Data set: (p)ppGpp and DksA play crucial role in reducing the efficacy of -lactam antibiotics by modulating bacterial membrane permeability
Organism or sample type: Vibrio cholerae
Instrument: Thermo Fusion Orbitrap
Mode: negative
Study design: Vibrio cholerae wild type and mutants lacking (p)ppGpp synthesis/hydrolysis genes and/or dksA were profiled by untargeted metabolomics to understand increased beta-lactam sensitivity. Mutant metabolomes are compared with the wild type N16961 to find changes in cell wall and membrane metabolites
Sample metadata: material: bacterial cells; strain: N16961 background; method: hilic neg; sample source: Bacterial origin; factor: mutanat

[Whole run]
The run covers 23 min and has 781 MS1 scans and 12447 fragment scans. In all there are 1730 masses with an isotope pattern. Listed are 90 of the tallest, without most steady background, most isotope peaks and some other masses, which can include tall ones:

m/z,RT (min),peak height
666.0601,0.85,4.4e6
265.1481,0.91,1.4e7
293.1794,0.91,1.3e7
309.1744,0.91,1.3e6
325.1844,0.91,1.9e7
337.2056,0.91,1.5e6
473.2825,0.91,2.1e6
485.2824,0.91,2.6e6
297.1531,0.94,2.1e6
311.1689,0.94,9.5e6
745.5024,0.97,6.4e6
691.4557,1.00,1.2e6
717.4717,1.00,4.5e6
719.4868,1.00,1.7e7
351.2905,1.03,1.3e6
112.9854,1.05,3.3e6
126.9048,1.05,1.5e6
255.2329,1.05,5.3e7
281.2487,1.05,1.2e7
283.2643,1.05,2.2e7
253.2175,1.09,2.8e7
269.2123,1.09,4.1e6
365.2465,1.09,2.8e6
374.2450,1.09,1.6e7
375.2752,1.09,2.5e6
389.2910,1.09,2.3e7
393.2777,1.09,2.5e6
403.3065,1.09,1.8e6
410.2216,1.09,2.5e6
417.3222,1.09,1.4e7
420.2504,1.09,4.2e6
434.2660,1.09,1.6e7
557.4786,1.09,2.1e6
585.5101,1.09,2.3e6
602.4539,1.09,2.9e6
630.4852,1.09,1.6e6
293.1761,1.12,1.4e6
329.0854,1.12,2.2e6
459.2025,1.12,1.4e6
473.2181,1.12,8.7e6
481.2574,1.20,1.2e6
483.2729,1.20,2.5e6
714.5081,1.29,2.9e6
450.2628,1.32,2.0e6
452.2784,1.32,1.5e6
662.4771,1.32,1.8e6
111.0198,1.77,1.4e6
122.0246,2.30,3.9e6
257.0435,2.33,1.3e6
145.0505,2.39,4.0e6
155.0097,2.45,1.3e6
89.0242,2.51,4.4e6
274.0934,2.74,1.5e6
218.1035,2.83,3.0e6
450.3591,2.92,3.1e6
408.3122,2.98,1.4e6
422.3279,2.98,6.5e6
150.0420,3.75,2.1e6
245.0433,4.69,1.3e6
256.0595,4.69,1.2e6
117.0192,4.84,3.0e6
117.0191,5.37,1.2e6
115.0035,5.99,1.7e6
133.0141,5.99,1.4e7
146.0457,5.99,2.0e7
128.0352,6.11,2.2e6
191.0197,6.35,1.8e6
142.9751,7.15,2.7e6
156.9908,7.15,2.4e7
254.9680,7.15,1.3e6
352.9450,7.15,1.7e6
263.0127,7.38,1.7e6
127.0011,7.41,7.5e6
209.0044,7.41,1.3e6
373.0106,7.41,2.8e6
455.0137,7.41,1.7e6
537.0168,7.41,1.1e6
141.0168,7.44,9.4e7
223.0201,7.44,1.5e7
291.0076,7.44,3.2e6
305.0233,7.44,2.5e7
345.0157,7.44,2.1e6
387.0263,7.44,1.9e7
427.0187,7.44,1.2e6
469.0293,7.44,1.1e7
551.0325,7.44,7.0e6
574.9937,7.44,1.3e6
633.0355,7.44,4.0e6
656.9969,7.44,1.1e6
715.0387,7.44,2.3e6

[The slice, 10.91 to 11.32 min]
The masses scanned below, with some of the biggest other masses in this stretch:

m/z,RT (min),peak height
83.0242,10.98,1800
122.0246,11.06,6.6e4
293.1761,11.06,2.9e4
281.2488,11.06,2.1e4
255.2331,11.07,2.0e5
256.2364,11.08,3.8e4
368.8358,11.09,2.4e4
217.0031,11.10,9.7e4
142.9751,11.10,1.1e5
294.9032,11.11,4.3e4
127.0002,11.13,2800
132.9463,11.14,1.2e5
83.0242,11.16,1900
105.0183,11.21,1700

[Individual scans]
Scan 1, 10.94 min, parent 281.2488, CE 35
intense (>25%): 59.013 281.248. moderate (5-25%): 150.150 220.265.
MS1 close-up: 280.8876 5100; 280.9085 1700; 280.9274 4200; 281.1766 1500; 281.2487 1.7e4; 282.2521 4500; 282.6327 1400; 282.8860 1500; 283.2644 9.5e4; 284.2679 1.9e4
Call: Best ion formula, uncertain: C18H33O2-. Estimated probability 0.61.
Peak assignments:
  59.013: C2H3O2-
  281.248: C18H33O2- precursor

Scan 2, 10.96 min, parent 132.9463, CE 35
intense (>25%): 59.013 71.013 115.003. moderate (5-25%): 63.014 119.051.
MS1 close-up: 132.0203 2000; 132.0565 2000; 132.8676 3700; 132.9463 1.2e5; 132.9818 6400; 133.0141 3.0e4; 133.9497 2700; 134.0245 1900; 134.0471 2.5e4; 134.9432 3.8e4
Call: No annotation.

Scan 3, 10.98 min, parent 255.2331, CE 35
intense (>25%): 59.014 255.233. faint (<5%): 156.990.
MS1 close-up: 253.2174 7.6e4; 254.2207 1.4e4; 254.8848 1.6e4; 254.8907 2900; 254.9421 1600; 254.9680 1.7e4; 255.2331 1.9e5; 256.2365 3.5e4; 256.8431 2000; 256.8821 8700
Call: Ion C16H31O2-, likely [M-H]- of C16H32O2; structure open. Estimated probability 0.91.
Candidates for C16H32O2 [M-H]-, with the chance of each:
  Tetradecyl acetate, CCCCCCCCCCCCCCOC(C)=O (0.14)
  not listed (0.86)
Peak assignments:
  59.014: C2H3O2-
  255.233: C16H31O2- precursor

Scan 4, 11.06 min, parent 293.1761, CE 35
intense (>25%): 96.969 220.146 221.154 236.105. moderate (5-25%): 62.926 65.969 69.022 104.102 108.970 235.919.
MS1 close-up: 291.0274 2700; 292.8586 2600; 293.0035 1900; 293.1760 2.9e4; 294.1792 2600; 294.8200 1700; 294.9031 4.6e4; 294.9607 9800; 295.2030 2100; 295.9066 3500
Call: Composition C17H25O4-; not identified further. A better scan would help confirm this. Estimated probability 0.98.
Peak assignments:
  220.146: C14H20O2-•
  221.154: C14H21O2- (C3H4O2 lost)
  236.105: C13H16O4-•

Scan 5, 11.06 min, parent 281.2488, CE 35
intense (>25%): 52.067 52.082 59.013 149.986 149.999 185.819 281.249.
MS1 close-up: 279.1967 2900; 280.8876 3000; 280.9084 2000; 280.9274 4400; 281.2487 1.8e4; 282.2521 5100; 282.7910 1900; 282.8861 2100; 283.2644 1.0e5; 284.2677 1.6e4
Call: Best ion formula, uncertain: C18H33O2-. A better scan would help confirm this. Much of the strong signal is not assigned to this ion.

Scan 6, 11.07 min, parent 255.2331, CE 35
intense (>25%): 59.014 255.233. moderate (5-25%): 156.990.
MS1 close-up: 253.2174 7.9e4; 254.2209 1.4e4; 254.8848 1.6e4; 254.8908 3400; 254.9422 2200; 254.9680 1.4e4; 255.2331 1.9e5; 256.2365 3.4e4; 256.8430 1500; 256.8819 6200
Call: Ion C16H31O2-, likely [M-H]- of C16H32O2; structure open. Estimated probability 0.95.
Candidates for C16H32O2 [M-H]-, with the chance of each:
  Tetradecyl acetate, CCCCCCCCCCCCCCOC(C)=O (0.14)
  tetradecan-2-yl acetate, CCCCCCCCCCCCC(C)OC(C)=O (0.03)
  not listed (0.83)
Peak assignments:
  59.014: C2H3O2-
  255.233: C16H31O2- precursor

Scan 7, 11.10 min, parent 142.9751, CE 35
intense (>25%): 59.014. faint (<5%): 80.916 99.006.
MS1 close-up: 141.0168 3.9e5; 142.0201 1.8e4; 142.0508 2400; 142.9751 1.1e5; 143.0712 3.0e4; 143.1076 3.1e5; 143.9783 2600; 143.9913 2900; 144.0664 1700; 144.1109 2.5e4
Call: Best ion formula, uncertain: C2H4ClO5-. Another ion of the same compound would help confirm this. Estimated probability 0.63. The spectrum may be mixed.

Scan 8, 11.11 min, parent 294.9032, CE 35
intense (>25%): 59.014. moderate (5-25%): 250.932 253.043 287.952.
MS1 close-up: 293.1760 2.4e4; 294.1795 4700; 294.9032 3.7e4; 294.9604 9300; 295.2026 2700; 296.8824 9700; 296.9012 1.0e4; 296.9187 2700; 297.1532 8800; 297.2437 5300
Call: Probably not a sample metabolite as such: salt cluster ion, C4H6O8ClK2-. A better scan would help confirm this. Estimated probability 0.95.

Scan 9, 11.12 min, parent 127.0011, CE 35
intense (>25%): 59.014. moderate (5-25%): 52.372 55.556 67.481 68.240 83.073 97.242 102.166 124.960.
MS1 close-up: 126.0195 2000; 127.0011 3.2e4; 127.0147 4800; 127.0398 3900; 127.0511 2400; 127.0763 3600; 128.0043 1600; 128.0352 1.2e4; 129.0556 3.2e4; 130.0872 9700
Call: Best ion formula, uncertain: C3H4NaO4-. Another ion of the same compound would help confirm this. Much of the strong signal is not assigned to this ion.

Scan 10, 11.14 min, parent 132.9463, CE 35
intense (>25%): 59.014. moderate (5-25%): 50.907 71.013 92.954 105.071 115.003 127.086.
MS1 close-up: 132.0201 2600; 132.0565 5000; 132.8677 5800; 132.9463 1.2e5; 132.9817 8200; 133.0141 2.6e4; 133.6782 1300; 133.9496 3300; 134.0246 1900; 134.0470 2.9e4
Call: No confident match or formula.

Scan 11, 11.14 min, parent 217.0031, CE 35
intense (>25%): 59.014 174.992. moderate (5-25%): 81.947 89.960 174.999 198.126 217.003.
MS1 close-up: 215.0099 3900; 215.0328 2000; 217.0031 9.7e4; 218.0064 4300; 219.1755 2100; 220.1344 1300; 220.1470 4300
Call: Losses from the precursor: C2H2O to 174.992. Formula candidates: C4H11O6P2- 0.17.

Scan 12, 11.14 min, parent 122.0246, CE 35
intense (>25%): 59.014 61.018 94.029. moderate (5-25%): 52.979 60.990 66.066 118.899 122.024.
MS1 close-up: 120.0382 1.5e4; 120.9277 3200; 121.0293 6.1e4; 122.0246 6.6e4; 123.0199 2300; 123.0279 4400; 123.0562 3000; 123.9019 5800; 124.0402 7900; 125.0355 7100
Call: Ion C6H4NO2-, likely [M-H]- of C6H5NO2; structure open.

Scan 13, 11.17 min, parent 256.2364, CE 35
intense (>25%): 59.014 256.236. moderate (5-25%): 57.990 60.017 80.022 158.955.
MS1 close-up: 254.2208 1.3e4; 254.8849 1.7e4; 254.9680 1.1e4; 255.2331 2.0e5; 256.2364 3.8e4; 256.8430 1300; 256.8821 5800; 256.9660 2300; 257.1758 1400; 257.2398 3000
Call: Ion C16H31O2-, likely [M-H]- of C16H32O2; structure open. Estimated probability 0.88. Class: Fatty Acyls. The selected precursor is its M+1 isotope peak.

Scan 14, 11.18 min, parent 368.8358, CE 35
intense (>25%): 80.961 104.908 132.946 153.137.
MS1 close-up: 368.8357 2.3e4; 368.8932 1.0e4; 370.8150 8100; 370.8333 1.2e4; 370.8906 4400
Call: Reads as inorganic or metal-containing ion. Estimated probability 0.65.

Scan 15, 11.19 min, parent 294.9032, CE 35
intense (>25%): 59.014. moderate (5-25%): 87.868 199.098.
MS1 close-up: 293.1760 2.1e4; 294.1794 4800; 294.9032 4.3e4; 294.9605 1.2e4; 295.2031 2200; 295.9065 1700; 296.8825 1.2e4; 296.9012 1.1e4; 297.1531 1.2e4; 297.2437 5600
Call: Probably not a sample metabolite as such: salt cluster ion, C4H6O8ClK2-. A better scan would help confirm this. Estimated probability 0.95.

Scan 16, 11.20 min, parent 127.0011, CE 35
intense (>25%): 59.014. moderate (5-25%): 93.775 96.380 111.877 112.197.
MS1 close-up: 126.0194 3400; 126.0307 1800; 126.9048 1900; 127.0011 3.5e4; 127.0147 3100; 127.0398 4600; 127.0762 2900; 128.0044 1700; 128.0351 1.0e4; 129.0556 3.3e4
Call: Best ion formula, uncertain: C3H4NaO4-. Another ion of the same compound would help confirm this. Estimated probability 0.73.
Peak assignments:
  59.014: C2H3O2- (CHNaO2 lost)

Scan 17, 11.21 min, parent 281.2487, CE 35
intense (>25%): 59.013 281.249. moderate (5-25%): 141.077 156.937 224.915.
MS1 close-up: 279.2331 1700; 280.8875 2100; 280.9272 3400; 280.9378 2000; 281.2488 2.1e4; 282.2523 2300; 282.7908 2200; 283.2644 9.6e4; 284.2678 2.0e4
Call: Best ion formula, uncertain: C18H33O2-.

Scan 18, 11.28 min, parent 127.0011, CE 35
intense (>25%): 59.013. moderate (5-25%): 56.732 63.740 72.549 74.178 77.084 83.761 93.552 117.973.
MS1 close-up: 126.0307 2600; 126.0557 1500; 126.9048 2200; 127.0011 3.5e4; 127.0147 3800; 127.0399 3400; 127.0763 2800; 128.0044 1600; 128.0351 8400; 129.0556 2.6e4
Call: Best ion formula, uncertain: C3H4NaO4-. Another ion of the same compound would help confirm this. Much of the strong signal is not assigned to this ion.

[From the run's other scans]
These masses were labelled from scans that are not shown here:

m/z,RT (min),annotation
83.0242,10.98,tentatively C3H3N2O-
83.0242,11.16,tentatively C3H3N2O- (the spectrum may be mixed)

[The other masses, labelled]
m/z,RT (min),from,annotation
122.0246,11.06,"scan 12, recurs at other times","probably C6H5NO2 [M-H]- (perhaps background, or a peak's tail)"
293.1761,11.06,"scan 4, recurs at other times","probably C17H25O4- (perhaps background, or a peak's tail)"
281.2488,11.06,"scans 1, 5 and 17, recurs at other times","tentatively C18H33O2- (perhaps background, or a peak's tail)"
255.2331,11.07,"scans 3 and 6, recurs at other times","probably C16H32O2 [M-H]- (perhaps background, or a peak's tail)"
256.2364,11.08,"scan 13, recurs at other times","perhaps an isotope peak of C16H31O2- (perhaps background, or a peak's tail)"
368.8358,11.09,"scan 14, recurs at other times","probably an inorganic or metal-containing ion (perhaps background, or a peak's tail)"
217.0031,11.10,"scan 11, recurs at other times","unknown (perhaps background, or a peak's tail)"
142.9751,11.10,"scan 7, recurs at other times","tentatively C2H4ClO5- (the spectrum may be mixed) (perhaps background, or a peak's tail)"
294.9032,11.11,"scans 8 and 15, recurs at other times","probably a salt cluster ion (perhaps background, or a peak's tail)"
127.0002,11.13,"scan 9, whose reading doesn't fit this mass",unknown
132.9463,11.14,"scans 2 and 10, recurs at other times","unknown (perhaps background, or a peak's tail)"
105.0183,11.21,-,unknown